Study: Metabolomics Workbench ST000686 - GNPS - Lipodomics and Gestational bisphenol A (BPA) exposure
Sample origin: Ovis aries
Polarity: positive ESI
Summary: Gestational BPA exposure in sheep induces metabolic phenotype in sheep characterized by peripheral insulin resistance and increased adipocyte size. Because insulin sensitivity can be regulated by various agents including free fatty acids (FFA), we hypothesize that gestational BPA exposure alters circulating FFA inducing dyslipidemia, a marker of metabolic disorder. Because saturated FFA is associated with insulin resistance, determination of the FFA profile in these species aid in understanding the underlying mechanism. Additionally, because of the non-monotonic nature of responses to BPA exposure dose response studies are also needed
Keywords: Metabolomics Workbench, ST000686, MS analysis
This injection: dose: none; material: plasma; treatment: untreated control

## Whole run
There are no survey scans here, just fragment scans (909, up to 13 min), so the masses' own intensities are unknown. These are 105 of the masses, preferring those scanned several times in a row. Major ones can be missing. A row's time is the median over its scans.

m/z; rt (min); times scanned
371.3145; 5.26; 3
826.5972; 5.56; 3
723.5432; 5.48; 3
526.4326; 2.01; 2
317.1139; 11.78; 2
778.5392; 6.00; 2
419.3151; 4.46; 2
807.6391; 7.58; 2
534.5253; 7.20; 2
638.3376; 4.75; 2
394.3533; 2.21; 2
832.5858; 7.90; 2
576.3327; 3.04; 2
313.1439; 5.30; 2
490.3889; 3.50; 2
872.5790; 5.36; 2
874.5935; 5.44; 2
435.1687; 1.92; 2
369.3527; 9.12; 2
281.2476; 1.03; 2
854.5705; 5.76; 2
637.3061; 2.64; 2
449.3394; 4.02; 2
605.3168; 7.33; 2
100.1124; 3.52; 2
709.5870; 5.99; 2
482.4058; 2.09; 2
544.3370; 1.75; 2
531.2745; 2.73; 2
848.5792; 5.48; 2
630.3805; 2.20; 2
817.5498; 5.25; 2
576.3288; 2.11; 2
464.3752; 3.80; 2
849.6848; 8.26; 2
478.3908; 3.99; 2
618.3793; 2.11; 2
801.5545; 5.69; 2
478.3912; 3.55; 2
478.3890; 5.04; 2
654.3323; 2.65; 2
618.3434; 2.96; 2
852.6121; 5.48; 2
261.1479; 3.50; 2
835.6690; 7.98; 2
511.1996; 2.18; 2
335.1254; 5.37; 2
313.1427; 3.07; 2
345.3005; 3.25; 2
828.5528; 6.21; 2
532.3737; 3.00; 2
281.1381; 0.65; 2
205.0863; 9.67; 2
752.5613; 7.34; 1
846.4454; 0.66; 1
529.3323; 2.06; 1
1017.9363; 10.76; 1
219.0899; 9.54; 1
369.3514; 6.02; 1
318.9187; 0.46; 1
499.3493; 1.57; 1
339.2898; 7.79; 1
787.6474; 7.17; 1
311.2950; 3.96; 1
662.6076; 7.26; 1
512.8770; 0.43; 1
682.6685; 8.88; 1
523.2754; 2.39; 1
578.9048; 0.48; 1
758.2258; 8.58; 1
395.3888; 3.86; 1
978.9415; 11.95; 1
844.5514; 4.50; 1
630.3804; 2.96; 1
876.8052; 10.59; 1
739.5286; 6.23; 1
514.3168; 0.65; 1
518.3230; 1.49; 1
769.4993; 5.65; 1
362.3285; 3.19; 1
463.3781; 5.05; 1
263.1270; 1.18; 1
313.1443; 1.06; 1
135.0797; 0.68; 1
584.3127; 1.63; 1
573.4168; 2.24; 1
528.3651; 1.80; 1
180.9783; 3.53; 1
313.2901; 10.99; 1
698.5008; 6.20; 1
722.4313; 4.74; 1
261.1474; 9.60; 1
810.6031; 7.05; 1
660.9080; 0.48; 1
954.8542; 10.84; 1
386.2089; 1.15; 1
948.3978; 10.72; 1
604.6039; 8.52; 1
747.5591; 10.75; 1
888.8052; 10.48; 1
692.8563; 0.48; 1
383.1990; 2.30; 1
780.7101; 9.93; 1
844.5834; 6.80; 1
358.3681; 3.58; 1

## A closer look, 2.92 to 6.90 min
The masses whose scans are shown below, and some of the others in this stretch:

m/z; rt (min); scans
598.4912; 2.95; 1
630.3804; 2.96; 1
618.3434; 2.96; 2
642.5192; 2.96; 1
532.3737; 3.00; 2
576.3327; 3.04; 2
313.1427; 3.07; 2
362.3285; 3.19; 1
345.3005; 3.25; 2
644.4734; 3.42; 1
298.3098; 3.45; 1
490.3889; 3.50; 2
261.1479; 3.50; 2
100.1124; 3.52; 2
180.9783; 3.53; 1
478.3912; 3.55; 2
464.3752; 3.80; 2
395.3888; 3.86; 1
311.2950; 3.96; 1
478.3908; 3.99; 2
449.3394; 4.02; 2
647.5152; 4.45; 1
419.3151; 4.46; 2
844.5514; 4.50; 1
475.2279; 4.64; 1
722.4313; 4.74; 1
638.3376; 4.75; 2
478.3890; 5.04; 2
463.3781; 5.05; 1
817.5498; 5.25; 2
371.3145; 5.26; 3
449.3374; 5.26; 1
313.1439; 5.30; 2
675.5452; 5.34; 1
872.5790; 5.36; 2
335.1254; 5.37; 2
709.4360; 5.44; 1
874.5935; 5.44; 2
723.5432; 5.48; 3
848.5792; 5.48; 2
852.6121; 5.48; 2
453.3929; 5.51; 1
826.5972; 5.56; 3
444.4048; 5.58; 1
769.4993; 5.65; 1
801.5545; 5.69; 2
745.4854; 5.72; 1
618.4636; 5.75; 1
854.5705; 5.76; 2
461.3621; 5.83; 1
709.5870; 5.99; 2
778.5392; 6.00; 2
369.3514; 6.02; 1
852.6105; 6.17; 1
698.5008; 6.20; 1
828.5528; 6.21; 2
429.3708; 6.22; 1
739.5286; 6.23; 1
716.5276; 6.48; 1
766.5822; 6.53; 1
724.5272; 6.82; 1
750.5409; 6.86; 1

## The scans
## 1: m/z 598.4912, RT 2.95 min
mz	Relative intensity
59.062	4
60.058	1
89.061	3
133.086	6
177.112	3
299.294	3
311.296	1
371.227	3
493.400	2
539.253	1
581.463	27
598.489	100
Likely formula C31H64O9 ([M+NH4]+, ion C31H68NO9+).
Chance of each structure for C31H64O9 [M+NH4]+:
- 49% CCCCCCCCCCCCCCCOCCOCCOCCOCCOCCOCCOCCOCCO
- 5% CC(C)CCCC(C)CCCC(C)CCOCCOCCOCCOCCOCCOCCOCCOCCO
- 46% other
Assigned peaks:
- 598.489: C31H68NO9+ precursor
- 581.463: C31H65O9+ (NH3 lost)
- 371.227: C16H35O9+
- 311.296: C20H39O2+
- 299.294: C19H39O2+

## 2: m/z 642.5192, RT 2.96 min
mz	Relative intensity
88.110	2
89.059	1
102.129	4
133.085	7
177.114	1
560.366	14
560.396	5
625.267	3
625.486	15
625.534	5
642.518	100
Tentatively CCCCCCCCCCCCCCCOCCOCCOCCOCCOCCOCCOCCOCCOCCO or a related isomer (C33H68O10, [M+NH4]+).

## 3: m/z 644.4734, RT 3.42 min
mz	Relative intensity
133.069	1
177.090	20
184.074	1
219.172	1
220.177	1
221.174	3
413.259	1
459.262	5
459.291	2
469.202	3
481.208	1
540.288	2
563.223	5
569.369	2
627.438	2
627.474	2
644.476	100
Best ion formula, uncertain: C35H66NO9+.
Assigned peaks:
- 644.476: C35H66NO9+ precursor
- 459.291: C24H43O8+
- 221.174: C11H25O4+
- 219.172: C15H23O+
- 177.090: C11H13O2+

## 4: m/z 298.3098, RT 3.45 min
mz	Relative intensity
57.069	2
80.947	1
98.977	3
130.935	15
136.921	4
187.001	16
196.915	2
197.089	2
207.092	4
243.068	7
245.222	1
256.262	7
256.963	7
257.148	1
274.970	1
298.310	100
Neutral losses: C3H6 to 256.262. Small ions: 57.069 C4H9+.

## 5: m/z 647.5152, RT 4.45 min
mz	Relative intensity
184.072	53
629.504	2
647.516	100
Lipid: SM 30:1;O2 (C35H71N2O6P, [M+H]+). Sum composition; the individual chains are not resolved.
Assigned peaks:
- 647.516: C35H72N2O6P+ precursor
- 629.504: C35H70N2O5P+ (H2O lost)
- 184.072: C5H15NO4P+

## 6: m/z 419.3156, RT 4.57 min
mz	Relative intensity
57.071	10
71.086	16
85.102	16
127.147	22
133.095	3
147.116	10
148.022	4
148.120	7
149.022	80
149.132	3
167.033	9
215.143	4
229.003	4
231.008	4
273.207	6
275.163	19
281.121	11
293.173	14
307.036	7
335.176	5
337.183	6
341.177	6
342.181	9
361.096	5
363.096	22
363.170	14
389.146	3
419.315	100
Likely formula C26H42O4 ([M+H]+, ion C26H43O4+).
Chance of each structure for C26H42O4 [M+H]+:
- 11% Diisononyl phthalate, CC(C)CCCCCCOC(=O)c1ccccc1C(=O)OCCCCCCC(C)C
- 8% Bis(3,5,5-trimethylhexyl) phthalate, CC(CCOC(=O)c1ccccc1C(=O)OCCC(C)CC(C)(C)C)CC(C)(C)C
- 6% bis(4,6-dimethylheptyl) benzene-1,2-dicarboxylate, CC(C)CC(C)CCCOC(=O)c1ccccc1C(=O)OCCCC(C)CC(C)C
- 5% bis(4,5,5-trimethylhexyl) benzene-1,2-dicarboxylate, CC(CCCOC(=O)c1ccccc1C(=O)OCCCC(C)C(C)(C)C)C(C)(C)C
- 70% other
Assigned peaks:
- 419.315: C26H43O4+ precursor
- 293.173: C17H25O4+
- 275.163: C17H23O3+
- 273.207: C15H29O4+
- 215.143: C15H19O+
- 167.033: C8H7O4+
- 149.132: C11H17+
- 149.022: C8H5O3+
- 147.116: C11H15+
- 127.147: C9H19+
- 85.102: C6H13+
- 71.086: C5H11+
- 57.071: C4H9+

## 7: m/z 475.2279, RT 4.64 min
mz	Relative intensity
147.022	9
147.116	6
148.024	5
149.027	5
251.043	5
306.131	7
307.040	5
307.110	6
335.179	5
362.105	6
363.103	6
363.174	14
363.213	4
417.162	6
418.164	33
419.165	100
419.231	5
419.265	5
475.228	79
Neutral losses: C4H8 to 419.165. Tentative formulas, best first: C25H35N2O5S+ 0.14.

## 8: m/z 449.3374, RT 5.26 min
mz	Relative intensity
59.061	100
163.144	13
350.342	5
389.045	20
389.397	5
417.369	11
Small ions: 59.061 C2H7N2+. Tentative formulas, best first: C26H45N2O4+ 0.18.

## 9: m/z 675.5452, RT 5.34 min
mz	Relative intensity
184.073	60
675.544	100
Level 3: SM 32:1;O2 | C37H75N2O6P | [M+H]+. Only the total of carbons and double bonds is known.
Assigned peaks:
- 675.544: C37H76N2O6P+ precursor
- 184.073: C5H15NO4P+

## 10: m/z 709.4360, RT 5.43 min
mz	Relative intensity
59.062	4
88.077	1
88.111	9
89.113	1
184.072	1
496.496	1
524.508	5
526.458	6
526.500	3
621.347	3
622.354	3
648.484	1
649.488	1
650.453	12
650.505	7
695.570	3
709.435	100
Small ions: 88.111 C5H14N+, 88.077 C4H10NO+.

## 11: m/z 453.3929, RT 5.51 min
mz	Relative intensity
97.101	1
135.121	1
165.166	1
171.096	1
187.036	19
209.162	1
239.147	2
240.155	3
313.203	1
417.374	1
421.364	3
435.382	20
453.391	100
Neutral losses: H2O to 435.382, CH4O to 421.364.

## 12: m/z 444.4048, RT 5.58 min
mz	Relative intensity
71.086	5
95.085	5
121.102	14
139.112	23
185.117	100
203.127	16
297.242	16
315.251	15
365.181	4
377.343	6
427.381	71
Likely formula C26H50O4 ([M+NH4]+, ion C26H54NO4+).
Assigned peaks:
- 427.381: C26H51O4+ (NH3 lost)
- 377.343: C25H45O2+
- 315.251: C18H35O4+
- 203.127: C10H19O4+
- 185.117: C10H17O3+
- 139.112: C9H15O+
- 121.102: C9H13+
- 95.085: C7H11+
- 71.086: C5H11+

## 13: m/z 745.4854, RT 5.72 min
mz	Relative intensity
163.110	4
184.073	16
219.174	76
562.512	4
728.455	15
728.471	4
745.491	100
[M+NH4]+ of C44H61N3O6; best candidate, uncertain: CC(C)(C)c1cc(Cn2c(=O)n(Cc3cc(C(C)(C)C)c(O)c(C(C)(C)C)c3)c(=O)n(Cc3cc(C(C)(C)C)c(O)c(C(C)(C)C)c3)c2=O)ccc1O.
Chance of each structure for C44H61N3O6 [M+NH4]+:
- 64% CC(C)(C)c1cc(Cn2c(=O)n(Cc3cc(C(C)(C)C)c(O)c(C(C)(C)C)c3)c(=O)n(Cc3cc(C(C)(C)C)c(O)c(C(C)(C)C)c3)c2=O)ccc1O
- 36% other
Assigned peaks:
- 745.491: C44H65N4O6+ precursor
- 219.174: C15H23O+

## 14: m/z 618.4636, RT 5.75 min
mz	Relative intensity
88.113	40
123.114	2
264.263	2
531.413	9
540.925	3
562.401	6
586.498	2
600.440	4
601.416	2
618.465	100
Neutral losses: C4H8 to 562.401. Small ions: 88.113 C5H14N+.

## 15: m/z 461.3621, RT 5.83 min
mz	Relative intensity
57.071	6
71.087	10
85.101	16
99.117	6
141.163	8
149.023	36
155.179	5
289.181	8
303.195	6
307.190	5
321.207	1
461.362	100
Likely formula C29H48O4 ([M+H]+, ion C29H49O4+). Likely class: Benzene and substituted derivatives.
Chance of each structure for C29H48O4 [M+H]+:
- 11% 1-O-decyl 2-O-undecyl benzene-1,2-dicarboxylate, CCCCCCCCCCCOC(=O)c1ccccc1C(=O)OCCCCCCCCCC
- 89% other
Assigned peaks:
- 461.362: C29H49O4+ precursor
- 321.207: C19H29O4+
- 307.190: C18H27O4+
- 303.195: C19H27O3+
- 289.181: C18H25O3+
- 155.179: C11H23+
- 149.023: C8H5O3+
- 141.163: C10H21+
- 99.117: C7H15+
- 85.101: C6H13+

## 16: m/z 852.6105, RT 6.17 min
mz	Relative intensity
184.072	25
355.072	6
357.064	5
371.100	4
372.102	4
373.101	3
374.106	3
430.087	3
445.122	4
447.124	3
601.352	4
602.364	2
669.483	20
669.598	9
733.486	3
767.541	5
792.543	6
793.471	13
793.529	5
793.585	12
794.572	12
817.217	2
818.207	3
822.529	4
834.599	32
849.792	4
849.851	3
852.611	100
Neutral losses: H2O to 834.599, C3H9N to 793.529.

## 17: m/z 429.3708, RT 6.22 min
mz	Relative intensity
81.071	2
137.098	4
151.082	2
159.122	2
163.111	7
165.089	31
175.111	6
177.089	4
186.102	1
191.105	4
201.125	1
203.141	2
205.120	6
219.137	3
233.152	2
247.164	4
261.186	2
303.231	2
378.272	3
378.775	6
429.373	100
Composition C29H49O2+; not identified further. A better scan would help confirm this.

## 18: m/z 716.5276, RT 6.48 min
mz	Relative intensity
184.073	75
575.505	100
Composition C39H75NO8P+; not identified further.
Assigned peaks:
- 575.505: C37H67O4+
- 184.073: C5H15NO4P+

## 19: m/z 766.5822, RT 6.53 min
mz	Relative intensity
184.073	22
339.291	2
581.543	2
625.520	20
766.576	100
Composition C44H81NO7P+; not identified further.
Assigned peaks:
- 766.576: C44H81NO7P+ precursor
- 339.291: C21H39O3+
- 184.073: C5H15NO4P+

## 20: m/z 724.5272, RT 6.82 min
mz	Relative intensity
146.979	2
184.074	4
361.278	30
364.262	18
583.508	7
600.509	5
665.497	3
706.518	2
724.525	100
Composition C41H75NO7P+; not identified further. Likely class: Glycerophospholipids.
Assigned peaks:
- 724.525: C41H75NO7P+ precursor
- 706.518: C41H73NO6P+ (H2O lost)
- 600.509: C35H71NO4P+
- 583.508: C39H67O3+

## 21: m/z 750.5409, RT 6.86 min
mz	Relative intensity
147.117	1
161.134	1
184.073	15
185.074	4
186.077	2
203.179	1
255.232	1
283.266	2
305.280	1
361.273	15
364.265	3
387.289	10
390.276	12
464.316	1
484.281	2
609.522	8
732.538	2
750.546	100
Composition C43H77NO7P+; not identified further.
Assigned peaks:
- 750.546: C43H77NO7P+ precursor
- 484.281: C25H43NO6P+
- 464.316: C23H47NO6P+
- 387.289: C25H39O3+
- 364.265: C25H34NO+
- 361.273: C23H37O3+
- 255.232: C16H31O2+
- 203.179: C15H23+
- 184.073: C5H15NO4P+
- 147.117: C11H15+

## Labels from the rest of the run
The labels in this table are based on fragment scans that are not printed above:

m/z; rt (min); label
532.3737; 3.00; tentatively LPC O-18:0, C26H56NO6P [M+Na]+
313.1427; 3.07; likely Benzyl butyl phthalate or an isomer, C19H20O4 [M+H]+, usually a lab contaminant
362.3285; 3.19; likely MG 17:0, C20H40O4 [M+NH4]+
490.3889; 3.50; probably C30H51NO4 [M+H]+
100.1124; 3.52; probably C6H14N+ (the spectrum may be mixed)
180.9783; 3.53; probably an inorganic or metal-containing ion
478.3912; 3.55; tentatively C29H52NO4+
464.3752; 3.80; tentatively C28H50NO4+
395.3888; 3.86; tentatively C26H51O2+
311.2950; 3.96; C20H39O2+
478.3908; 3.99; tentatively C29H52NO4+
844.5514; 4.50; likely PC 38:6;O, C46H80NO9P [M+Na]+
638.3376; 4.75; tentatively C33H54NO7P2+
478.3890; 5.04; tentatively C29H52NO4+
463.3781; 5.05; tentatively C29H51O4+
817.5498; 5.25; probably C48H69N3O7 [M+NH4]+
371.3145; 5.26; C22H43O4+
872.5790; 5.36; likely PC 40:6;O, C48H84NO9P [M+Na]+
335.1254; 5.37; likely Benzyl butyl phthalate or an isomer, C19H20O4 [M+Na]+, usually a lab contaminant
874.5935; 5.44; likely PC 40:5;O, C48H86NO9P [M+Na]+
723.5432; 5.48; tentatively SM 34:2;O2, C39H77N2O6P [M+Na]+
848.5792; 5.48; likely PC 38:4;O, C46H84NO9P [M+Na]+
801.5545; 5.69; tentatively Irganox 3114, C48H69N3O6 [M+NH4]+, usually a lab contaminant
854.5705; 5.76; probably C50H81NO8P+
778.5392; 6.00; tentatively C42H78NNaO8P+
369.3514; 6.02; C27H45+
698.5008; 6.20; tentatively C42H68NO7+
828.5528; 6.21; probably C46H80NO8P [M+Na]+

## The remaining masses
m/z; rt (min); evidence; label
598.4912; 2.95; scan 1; probably C31H64O9 [M+NH4]+
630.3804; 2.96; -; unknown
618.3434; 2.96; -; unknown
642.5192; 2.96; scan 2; tentatively CCCCCCCCCCCCCCCOCCOCCOCCOCCOCCOCCOCCOCCOCCO or an isomer, C33H68O10 [M+NH4]+, usually a lab contaminant
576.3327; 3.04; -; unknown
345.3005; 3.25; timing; probably [M+H]+ of the molecule that gives 362.3285 (likely MG 17:0)
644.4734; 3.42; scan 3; tentatively C35H66NO9+
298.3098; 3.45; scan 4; unknown
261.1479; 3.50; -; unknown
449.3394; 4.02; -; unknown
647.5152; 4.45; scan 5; SM 30:1;O2, C35H71N2O6P [M+H]+
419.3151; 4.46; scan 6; probably C26H42O4 [M+H]+
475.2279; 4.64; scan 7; unknown
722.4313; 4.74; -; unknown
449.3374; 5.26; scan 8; unknown
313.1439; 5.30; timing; probably [M+H]+ of the molecule that gives 335.1254 (likely Benzyl butyl phthalate or an isomer), usually a lab contaminant
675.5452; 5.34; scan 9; SM 32:1;O2, C37H75N2O6P [M+H]+
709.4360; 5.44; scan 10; unknown
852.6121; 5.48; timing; probably [M+H]+ of the molecule that gives 874.5935 (likely PC 40:5;O)
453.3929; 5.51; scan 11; unknown
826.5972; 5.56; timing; probably [M+H]+ of the molecule that gives 848.5792 (likely PC 38:4;O)
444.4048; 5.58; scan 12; probably C26H50O4 [M+NH4]+
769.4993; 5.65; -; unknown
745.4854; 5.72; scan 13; tentatively CC(C)(C)c1cc(Cn2c(=O)n(Cc3cc(C(C)(C)C)c(O)c(C(C)(C)C)c3)c(=O)n(Cc3cc(C(C)(C)C)c(O)c(C(C)(C)C)c3)c2=O)ccc1O, C44H61N3O6 [M+NH4]+, usually a lab contaminant
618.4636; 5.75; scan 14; unknown
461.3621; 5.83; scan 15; probably C29H48O4 [M+H]+
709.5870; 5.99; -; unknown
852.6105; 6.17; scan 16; unknown
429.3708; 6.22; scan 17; probably C29H49O2+
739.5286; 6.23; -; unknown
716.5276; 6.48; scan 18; C39H75NO8P+
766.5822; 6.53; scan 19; C44H81NO7P+
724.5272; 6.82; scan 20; C41H75NO7P+
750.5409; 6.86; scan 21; C43H77NO7P+

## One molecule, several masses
- At 3.19 min, 2 masses probably come from one molecule, likely MG 17:0 (C20H40O4): 362.3285 [M+NH4]+ and 345.3005 [M+H]+.
- At 5.37 min, 2 masses probably come from one molecule, likely Benzyl butyl phthalate or an isomer (C19H20O4), usually a lab contaminant: 335.1254 [M+Na]+ and 313.1439 [M+H]+.
- At 5.44 min, 2 masses probably come from one molecule, likely PC 40:5;O (C48H86NO9P): 874.5935 [M+Na]+ and 852.6121 [M+H]+.
- At 5.48 min, 2 masses probably come from one molecule, likely PC 38:4;O (C46H84NO9P): 848.5792 [M+Na]+ and 826.5972 [M+H]+.